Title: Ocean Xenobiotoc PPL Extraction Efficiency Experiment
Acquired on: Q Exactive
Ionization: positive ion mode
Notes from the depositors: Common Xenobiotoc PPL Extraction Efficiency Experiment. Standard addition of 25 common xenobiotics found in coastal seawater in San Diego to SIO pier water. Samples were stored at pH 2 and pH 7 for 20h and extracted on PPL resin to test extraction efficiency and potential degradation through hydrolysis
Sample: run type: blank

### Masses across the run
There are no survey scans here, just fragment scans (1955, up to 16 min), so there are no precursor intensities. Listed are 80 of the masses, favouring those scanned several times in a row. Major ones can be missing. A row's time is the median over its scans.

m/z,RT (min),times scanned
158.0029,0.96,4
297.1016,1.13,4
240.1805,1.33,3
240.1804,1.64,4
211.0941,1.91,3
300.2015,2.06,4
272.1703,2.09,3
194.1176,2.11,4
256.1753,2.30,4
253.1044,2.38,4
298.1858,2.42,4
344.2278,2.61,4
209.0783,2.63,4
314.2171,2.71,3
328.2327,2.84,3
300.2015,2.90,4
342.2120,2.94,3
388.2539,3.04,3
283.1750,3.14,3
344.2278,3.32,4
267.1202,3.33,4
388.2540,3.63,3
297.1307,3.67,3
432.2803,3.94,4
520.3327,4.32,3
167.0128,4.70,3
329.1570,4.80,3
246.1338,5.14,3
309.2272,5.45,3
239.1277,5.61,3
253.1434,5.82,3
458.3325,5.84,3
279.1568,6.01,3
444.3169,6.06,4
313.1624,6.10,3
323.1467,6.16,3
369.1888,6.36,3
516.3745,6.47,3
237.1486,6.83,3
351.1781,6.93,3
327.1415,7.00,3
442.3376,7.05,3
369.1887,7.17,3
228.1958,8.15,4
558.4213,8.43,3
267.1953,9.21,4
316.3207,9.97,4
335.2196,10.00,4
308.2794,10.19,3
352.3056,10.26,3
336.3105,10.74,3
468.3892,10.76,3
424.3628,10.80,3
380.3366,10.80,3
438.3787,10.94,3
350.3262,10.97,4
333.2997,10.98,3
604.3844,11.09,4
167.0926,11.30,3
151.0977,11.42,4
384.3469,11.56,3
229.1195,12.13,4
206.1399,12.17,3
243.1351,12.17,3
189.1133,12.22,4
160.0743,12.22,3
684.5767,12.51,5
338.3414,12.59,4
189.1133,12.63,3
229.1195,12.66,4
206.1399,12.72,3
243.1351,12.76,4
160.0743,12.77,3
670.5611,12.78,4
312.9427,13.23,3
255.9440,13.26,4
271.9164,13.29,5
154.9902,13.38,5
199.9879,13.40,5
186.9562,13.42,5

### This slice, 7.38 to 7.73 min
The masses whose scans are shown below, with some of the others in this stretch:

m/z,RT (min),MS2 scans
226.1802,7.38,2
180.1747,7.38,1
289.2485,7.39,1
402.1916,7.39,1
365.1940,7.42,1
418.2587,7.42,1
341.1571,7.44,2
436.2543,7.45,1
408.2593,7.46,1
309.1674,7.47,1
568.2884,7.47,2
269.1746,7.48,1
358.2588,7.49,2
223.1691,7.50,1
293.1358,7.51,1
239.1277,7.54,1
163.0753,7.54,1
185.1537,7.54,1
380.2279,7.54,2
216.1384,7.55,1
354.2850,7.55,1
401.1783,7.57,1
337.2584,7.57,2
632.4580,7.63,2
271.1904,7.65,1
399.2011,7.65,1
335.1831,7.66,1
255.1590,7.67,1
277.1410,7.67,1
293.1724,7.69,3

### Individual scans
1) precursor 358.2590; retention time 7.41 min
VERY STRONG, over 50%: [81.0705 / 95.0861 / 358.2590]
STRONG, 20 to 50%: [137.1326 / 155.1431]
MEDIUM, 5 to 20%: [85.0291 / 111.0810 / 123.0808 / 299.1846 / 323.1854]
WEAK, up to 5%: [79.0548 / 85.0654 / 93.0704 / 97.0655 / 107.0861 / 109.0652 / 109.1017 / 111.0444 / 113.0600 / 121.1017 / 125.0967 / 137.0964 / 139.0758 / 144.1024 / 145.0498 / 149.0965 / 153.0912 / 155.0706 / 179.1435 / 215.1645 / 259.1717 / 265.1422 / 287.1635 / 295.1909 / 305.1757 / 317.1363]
Ion formula C19H36NO5+; adduct and structure open.
Annotated peaks:
- 79.0548 C6H7+
- 81.0705 C6H9+
- 85.0291 C4H5O2+
- 93.0704 C7H9+
- 95.0861 C7H11+
- 97.0655 C6H9O+
- 107.0861 C8H11+
- 109.0652 C7H9O+
- 109.1017 C8H13+
- 111.0810 C7H11O+
- 113.0600 C6H9O2+
- 121.1017 C9H13+
- 137.0964 C9H13O+
- 137.1326 C10H17+
- 139.0758 C8H11O2+
- 144.1024 C7H14NO2+
- 145.0498 C6H9O4+
- 153.0912 C9H13O2+
- 155.1431 C10H19O+
- 295.1909 C17H27O4+
- 358.2590 C19H36NO5+ precursor

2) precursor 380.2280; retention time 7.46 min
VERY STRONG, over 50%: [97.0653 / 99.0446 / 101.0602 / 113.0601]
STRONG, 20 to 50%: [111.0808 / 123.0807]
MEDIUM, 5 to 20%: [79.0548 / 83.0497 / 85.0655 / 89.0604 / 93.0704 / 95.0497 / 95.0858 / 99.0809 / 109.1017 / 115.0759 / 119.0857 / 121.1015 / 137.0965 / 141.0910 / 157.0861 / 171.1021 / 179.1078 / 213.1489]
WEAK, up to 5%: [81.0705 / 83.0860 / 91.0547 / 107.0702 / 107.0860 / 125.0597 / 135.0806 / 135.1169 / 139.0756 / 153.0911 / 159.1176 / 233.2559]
Ion C17H34NO8+, likely [M+NH4]+ of C17H30O8; structure open.
Annotated peaks:
- 79.0548 C6H7+
- 81.0705 C6H9+
- 83.0497 C5H7O+
- 83.0860 C6H11+
- 85.0655 C5H9O+
- 89.0604 C4H9O2+
- 93.0704 C7H9+
- 95.0497 C6H7O+
- 95.0858 C7H11+
- 97.0653 C6H9O+
- 99.0446 C5H7O2+
- 99.0809 C6H11O+
- 101.0602 C5H9O2+
- 107.0702 C4H11O3+
- 109.1017 C8H13+
- 111.0808 C7H11O+
- 113.0601 C6H9O2+
- 115.0759 C6H11O2+
- 119.0857 C9H11+
- 121.1015 C9H13+
- 125.0597 C7H9O2+
- 135.1169 C10H15+
- 137.0965 C9H13O+
- 139.0756 C8H11O2+
- 141.0910 C8H13O2+
- 153.0911 C9H13O2+
- 157.0861 C8H13O3+
- 171.1021 C9H15O3+
- 179.1078 C11H15O2+
- 213.1489 C12H21O3+

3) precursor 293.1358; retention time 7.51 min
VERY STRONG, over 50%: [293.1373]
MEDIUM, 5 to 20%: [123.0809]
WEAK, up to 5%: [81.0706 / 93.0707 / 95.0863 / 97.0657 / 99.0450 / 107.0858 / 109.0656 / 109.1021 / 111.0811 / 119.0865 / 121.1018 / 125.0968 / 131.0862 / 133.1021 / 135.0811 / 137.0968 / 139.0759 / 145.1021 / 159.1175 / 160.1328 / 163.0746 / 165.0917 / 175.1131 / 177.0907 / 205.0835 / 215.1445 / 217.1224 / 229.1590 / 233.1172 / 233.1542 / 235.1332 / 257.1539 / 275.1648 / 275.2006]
Ion formula probably C14H22NaO5+.
Annotated peaks:
- 81.0706 C6H9+
- 93.0707 C7H9+
- 95.0863 C7H11+
- 97.0657 C6H9O+
- 99.0450 C5H7O2+
- 107.0858 C8H11+
- 109.0656 C7H9O+
- 109.1021 C8H13+
- 111.0811 C7H11O+
- 119.0865 C9H11+
- 121.1018 C9H13+
- 125.0968 C8H13O+
- 131.0862 C10H11+
- 133.1021 C10H13+
- 135.0811 C9H11O+
- 137.0968 C9H13O+
- 139.0759 C8H11O2+
- 145.1021 C11H13+
- 159.1175 C12H15+
- 165.0917 C10H13O2+
- 175.1131 C12H15O+
- 177.0907 C11H13O2+
- 205.0835 C10H14NaO3+
- 217.1224 C14H17O2+
- 233.1172 C14H17O3+
- 235.1332 C14H19O3+
- 293.1373 C14H22NaO5+ precursor

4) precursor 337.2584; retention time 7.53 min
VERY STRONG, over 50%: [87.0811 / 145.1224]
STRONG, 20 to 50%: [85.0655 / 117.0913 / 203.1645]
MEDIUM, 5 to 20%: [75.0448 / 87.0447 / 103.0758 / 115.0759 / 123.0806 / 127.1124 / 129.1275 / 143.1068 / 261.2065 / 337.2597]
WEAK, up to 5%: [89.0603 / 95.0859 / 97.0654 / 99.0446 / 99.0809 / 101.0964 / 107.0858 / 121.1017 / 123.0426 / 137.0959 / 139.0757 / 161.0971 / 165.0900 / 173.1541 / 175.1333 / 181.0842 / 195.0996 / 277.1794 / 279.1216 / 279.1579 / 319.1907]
[M+H]+ of C17H36O6; a weak lead is CCOCC(C)OCC(C)OCC(C)OCC(C)OCC(C)O or something close to it. Class: Organooxygen compounds.
Chance of each structure for C17H36O6 [M+H]+:
- CCOCC(C)OCC(C)OCC(C)OCC(C)OCC(C)O 0.34
- CCOC(C)COC(C)COC(C)COC(C)COC(C)CO 0.08
- not listed 0.58
Annotated peaks:
- 75.0448 C3H7O2+
- 85.0655 C5H9O+
- 87.0447 C4H7O2+
- 87.0811 C5H11O+
- 97.0654 C6H9O+
- 103.0758 C5H11O2+
- 115.0759 C6H11O2+
- 117.0913 C6H13O2+
- 127.1124 C8H15O+
- 129.1275 C8H17O+
- 143.1068 C8H15O2+
- 145.1224 C8H17O2+
- 203.1645 C11H23O3+
- 261.2065 C14H29O4+
- 337.2597 C17H37O6+ precursor

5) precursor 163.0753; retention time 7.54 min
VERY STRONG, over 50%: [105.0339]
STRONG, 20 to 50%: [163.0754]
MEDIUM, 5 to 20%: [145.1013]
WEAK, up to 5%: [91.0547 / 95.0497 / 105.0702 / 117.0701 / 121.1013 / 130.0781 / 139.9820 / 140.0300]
Ion formula C10H11O2+; adduct and structure open.
Annotated peaks:
- 95.0497 C6H7O+
- 105.0339 C7H5O+
- 163.0754 C10H11O2+ precursor

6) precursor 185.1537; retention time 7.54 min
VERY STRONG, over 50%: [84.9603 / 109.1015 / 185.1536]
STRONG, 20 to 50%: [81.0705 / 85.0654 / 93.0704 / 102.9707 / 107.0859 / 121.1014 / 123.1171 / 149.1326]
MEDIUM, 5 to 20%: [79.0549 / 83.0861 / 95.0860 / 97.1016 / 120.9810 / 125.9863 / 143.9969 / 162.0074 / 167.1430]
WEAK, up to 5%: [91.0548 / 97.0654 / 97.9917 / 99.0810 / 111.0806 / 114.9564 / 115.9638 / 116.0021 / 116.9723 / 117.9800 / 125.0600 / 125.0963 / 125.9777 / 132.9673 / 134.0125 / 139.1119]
Ion C11H21O2+, likely [M+H]+ of C11H20O2; structure open.
Annotated peaks:
- 79.0549 C6H7+
- 81.0705 C6H9+
- 83.0861 C6H11+
- 85.0654 C5H9O+
- 93.0704 C7H9+
- 95.0860 C7H11+
- 97.0654 C6H9O+
- 97.1016 C7H13+
- 107.0859 C8H11+
- 109.1015 C8H13+
- 121.1014 C9H13+
- 123.1171 C9H15+
- 125.0963 C8H13O+
- 149.1326 C11H17+
- 167.1430 C11H19O+
- 185.1536 C11H21O2+ precursor

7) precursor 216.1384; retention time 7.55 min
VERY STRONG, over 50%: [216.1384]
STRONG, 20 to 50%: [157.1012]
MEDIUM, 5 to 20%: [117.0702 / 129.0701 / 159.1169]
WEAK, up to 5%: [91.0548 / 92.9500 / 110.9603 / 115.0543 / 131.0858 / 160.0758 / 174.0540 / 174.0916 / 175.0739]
Ion formula C14H18NO+; adduct and structure open.
Annotated peaks:
- 117.0702 C9H9+
- 129.0701 C10H9+
- 157.1012 C12H13+
- 159.1169 C12H15+
- 160.0758 C10H10NO+
- 174.0916 C11H12NO+
- 216.1384 C14H18NO+ precursor

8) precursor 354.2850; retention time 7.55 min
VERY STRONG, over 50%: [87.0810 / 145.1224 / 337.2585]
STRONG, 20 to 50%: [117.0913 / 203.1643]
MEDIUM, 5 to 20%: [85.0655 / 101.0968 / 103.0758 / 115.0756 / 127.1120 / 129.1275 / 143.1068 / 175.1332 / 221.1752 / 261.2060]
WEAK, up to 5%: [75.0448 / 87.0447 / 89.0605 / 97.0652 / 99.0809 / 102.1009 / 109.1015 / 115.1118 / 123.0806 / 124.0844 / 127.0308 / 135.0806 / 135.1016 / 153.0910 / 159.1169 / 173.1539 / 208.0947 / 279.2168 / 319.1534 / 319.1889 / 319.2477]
Comes out with scan 4, and together they fit one molecule, C17H36O6, as [M+H]+ there and [M+NH4]+ here. The ion is then C17H40NO6+.
Chance of each structure for C17H36O6 [M+NH4]+:
- CCOCC(C)OCC(C)OCC(C)OCC(C)OCC(C)O 0.10
- not listed 0.90
Annotated peaks:
- 75.0448 C3H7O2+
- 85.0655 C5H9O+
- 87.0447 C4H7O2+
- 87.0810 C5H11O+
- 101.0968 C6H13O+
- 103.0758 C5H11O2+
- 115.0756 C6H11O2+
- 117.0913 C6H13O2+
- 127.1120 C8H15O+
- 129.1275 C8H17O+
- 143.1068 C8H15O2+
- 145.1224 C8H17O2+
- 175.1332 C9H19O3+
- 221.1752 C11H25O4+
- 261.2060 C14H29O4+
- 337.2585 C17H37O6+

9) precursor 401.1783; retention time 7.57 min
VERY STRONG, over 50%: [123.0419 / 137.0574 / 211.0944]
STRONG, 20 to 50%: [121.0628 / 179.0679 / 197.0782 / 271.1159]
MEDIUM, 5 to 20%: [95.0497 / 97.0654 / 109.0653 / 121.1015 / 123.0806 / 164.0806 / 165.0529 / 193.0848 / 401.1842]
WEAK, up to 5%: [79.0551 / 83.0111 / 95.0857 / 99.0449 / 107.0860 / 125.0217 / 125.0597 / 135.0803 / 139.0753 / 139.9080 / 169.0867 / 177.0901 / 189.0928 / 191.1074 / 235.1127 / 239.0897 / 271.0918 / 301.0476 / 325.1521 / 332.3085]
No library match. Ranked ion formulas (unconfirmed): C17H30NaO9+, score 0.28. Small ions: 121.1015 C9H13+, 109.0653 C7H9O+, 97.0654 C6H9O+, 95.0497 C6H7O+.

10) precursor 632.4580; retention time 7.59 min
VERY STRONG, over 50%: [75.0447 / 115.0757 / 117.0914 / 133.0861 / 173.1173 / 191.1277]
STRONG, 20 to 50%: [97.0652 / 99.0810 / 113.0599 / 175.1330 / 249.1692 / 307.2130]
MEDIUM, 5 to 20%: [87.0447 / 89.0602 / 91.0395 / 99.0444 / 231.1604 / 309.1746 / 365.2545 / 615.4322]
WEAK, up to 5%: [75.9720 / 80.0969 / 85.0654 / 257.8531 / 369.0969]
[M+NH4]+ of C30H62O12; a weak lead is CC(O)COC(C)COC(C)COC(COCC(C)OCC(C)OC(C)CO)COCC(C)OCC(C)OC(C)CO or something close to it.
Annotated peaks:
- 75.0447 C3H7O2+
- 85.0654 C5H9O+
- 87.0447 C4H7O2+
- 89.0602 C4H9O2+
- 91.0395 C3H7O3+
- 97.0652 C6H9O+
- 99.0444 C5H7O2+
- 99.0810 C6H11O+
- 113.0599 C6H9O2+
- 115.0757 C6H11O2+
- 117.0914 C6H13O2+
- 133.0861 C6H13O3+
- 173.1173 C9H17O3+
- 175.1330 C9H19O3+
- 191.1277 C9H19O4+
- 231.1604 C12H23O4+
- 307.2130 C15H31O6+
- 615.4322 C30H63O12+

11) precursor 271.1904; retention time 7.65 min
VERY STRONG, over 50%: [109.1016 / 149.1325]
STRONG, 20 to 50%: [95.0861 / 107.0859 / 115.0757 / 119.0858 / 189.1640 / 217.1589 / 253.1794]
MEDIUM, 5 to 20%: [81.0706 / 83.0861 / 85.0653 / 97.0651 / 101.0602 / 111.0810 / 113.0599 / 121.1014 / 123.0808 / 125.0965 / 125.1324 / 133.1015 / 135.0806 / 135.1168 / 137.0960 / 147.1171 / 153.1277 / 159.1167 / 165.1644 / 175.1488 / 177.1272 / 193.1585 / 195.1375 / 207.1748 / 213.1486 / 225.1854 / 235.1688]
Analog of Verrucarol (CC1=CC2OC3CC(O)C(C)(C2(CO)CC1)C31CO1); mass difference +4.0313, +H4. 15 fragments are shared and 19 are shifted. Formula C15H26O4, [M+H]+. The link is tentative.
Annotated peaks:
- 81.0706 C6H9+
- 83.0861 C6H11+
- 95.0861 C7H11+
- 97.0651 C6H9O+
- 107.0859 C8H11+
- 109.1016 C8H13+
- 119.0858 C9H11+
- 121.1014 C9H13+
- 125.0965 C8H13O+
- 125.1324 C9H17+
- 133.1015 C10H13+
- 135.0806 C9H11O+
- 135.1168 C10H15+
- 137.0960 C9H13O+
- 147.1171 C11H15+
- 149.1325 C11H17+
- 159.1167 C12H15+
- 165.1644 C12H21+
- 175.1488 C13H19+
- 177.1272 C12H17O+
- 189.1640 C14H21+
- 193.1585 C13H21O+
- 207.1748 C14H23O+
- 217.1589 C15H21O+

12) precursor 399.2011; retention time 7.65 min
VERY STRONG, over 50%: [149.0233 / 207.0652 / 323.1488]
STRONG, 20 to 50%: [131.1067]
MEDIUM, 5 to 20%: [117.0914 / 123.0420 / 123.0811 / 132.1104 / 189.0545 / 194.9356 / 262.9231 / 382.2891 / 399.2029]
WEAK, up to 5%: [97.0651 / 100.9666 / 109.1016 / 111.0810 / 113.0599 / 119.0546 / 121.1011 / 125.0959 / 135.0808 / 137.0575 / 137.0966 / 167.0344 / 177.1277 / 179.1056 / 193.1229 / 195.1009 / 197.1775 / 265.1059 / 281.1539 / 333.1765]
Ion C20H31O8+, likely [M+H]+ of C20H30O8; structure open.
Chance of each structure for C20H30O8 [M+H]+:
- bis[2-(2-hydroxypropoxy)propyl] benzene-1,4-dicarboxylate, CC(O)COC(C)COC(=O)c1ccc(C(=O)OCC(C)OCC(C)O)cc1 0.11
- bis[3-(3-hydroxypropoxy)propyl] benzene-1,4-dicarboxylate, O=C(OCCCOCCCO)c1ccc(C(=O)OCCCOCCCO)cc1 0.09
- CC(O)COCC(C)OC(=O)c1ccc(C(=O)OC(C)COCC(C)O)cc1 0.04
- not listed 0.76
Annotated peaks:
- 97.0651 C6H9O+
- 117.0914 C6H13O2+
- 131.1067 C7H15O2+
- 135.0808 C9H11O+
- 137.0966 C9H13O+
- 149.0233 C8H5O3+
- 167.0344 C8H7O4+
- 189.0545 C11H9O3+
- 207.0652 C11H11O4+
- 323.1488 C17H23O6+
- 399.2029 C20H31O8+ precursor

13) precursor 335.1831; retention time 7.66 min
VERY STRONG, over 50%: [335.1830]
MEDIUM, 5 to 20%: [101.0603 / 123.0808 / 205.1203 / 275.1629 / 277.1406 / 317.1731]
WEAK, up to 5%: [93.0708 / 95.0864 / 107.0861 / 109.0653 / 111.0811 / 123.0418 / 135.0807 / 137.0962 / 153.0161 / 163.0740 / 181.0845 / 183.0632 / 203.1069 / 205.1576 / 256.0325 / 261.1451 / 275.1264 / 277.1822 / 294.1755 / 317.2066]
Ion C17H28NaO5+, likely [M+Na]+ of C17H28O5; structure open.
Annotated peaks:
- 93.0708 C7H9+
- 95.0864 C7H11+
- 101.0603 C5H9O2+
- 107.0861 C8H11+
- 109.0653 C7H9O+
- 111.0811 C7H11O+
- 123.0418 C5H8NaO2+
- 135.0807 C9H11O+
- 137.0962 C9H13O+
- 153.0161 C5H6NaO4+
- 163.0740 C8H12NaO2+
- 181.0845 C8H14NaO3+
- 183.0632 C7H12NaO4+
- 205.1203 C11H18NaO2+
- 205.1576 C12H22NaO+
- 275.1264 C14H20NaO4+
- 275.1629 C15H24NaO3+
- 317.1731 C17H26NaO4+
- 335.1830 C17H28NaO5+ precursor

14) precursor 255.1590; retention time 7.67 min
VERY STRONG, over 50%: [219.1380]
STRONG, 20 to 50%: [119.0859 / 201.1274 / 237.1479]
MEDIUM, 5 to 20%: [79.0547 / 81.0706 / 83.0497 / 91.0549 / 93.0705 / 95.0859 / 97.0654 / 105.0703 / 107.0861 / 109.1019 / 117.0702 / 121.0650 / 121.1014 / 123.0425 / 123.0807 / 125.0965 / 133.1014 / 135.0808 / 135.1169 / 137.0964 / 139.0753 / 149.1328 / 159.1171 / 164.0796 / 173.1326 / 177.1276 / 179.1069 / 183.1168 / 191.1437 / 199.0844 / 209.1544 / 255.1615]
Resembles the [M+H-H2O]+ spectrum of FA 18:2;O3 (m/z 311.2217); the precursor differs by -C4H8. (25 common, 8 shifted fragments) Ion formula C14H23O4+. Treat the relationship as a lead only.
Annotated peaks:
- 79.0547 C6H7+
- 81.0706 C6H9+
- 83.0497 C5H7O+
- 91.0549 C7H7+
- 93.0705 C7H9+
- 95.0859 C7H11+
- 97.0654 C6H9O+
- 105.0703 C8H9+
- 107.0861 C8H11+
- 109.1019 C8H13+
- 117.0702 C9H9+
- 119.0859 C9H11+
- 121.0650 C8H9O+
- 121.1014 C9H13+
- 125.0965 C8H13O+
- 133.1014 C10H13+
- 135.0808 C9H11O+
- 135.1169 C10H15+
- 137.0964 C9H13O+
- 139.0753 C8H11O2+
- 149.1328 C11H17+
- 159.1171 C12H15+
- 173.1326 C13H17+
- 177.1276 C12H17O+
- 179.1069 C11H15O2+
- 183.1168 C14H15+
- 201.1274 C14H17O+
- 219.1380 C14H19O2+
- 255.1615 C14H23O4+ precursor

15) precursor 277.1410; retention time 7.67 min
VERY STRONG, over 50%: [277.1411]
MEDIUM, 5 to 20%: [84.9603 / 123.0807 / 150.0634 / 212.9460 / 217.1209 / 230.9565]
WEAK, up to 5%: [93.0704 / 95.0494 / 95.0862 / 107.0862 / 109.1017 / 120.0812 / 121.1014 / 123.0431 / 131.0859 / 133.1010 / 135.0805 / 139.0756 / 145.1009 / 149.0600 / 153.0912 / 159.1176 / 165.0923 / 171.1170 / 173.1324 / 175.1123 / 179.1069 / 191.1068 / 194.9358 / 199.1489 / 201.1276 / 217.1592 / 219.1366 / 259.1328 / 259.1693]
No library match. No formula scored well. Precursor loses C2H4O2 to 217.1209. Small ions: 133.1010 C10H13+, 121.1014 C9H13+, 120.0812 C8H10N+, 109.1017 C8H13+, 107.0862 C8H11+, 95.0862 C7H11+, 95.0494 C6H7O+, 93.0704 C7H9+. Commonly read as 120.0812 (phenylalanine immonium), though other structures fit.

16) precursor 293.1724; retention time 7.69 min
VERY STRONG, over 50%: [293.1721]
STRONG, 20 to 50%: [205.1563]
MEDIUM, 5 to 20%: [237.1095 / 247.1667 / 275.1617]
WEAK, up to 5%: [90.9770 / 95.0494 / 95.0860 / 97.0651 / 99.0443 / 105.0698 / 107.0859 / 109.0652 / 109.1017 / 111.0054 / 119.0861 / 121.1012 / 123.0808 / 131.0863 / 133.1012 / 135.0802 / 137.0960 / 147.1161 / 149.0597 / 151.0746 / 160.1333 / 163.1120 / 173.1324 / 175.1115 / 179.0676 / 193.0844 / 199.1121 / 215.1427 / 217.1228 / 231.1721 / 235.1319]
Comes out with scan 11, and the two masses fit one molecule, C15H26O4, as [M+H]+ there and [M+Na]+ here. The ion is then C15H26NaO4+.
Annotated peaks:
- 99.0443 C5H7O2+
- 107.0859 C8H11+
- 111.0054 C3H4NaO3+
- 121.1012 C9H13+
- 137.0960 C9H13O+
- 175.1115 C12H15O+
- 205.1563 C12H22NaO+
- 231.1721 C14H24NaO+
- 235.1319 C12H20NaO3+
- 237.1095 C11H18NaO4+
- 247.1667 C14H24NaO2+
- 275.1617 C15H24NaO3+
- 293.1721 C15H26NaO4+ precursor

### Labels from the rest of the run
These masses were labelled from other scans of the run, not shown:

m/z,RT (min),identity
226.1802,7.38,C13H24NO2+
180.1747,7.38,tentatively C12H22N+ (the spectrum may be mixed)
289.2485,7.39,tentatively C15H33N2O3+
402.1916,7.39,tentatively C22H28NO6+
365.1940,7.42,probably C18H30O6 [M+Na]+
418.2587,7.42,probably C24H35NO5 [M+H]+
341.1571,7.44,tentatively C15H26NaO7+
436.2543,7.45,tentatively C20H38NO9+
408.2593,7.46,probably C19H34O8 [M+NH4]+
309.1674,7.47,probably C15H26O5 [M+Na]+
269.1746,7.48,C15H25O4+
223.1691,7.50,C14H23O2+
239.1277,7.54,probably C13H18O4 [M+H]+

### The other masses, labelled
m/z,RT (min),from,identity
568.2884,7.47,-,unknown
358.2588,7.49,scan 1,C19H36NO5+
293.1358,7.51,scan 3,tentatively C14H22NaO5+
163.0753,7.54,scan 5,C10H11O2+
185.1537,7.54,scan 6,probably C11H20O2 [M+H]+
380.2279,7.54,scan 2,probably C17H30O8 [M+NH4]+
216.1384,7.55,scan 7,C14H18NO+
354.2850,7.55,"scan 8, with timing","probably [M+NH4]+ of the molecule that gives 337.2584 (tentatively CCOCC(C)OCC(C)OCC(C)OCC(C)OCC(C)O or an isomer), usually a lab contaminant"
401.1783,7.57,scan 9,unknown
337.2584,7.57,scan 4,"tentatively CCOCC(C)OCC(C)OCC(C)OCC(C)OCC(C)O or an isomer, C17H36O6 [M+H]+, usually a lab contaminant"
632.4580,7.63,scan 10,"tentatively CC(O)COC(C)COC(C)COC(COCC(C)OCC(C)OC(C)CO)COCC(C)OCC(C)OC(C)CO or an isomer, C30H62O12 [M+NH4]+, usually a lab contaminant"
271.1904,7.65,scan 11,probably C15H26O4 [M+H]+
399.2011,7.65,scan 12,probably C20H30O8 [M+H]+
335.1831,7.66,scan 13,probably C17H28O5 [M+Na]+
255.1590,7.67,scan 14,C14H23O4+
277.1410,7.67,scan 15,unknown
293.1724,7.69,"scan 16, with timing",probably [M+Na]+ of the molecule that gives 271.1904 (C15H26O4)

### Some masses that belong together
- At 7.57 min, 2 masses probably come from one molecule, tentatively CCOCC(C)OCC(C)OCC(C)OCC(C)OCC(C)O or an isomer (C17H36O6), usually a lab contaminant: 337.2584 [M+H]+ and 354.2850 [M+NH4]+.
- At 7.65 min, 2 masses probably come from one molecule, C15H26O4: 271.1904 [M+H]+ and 293.1724 [M+Na]+.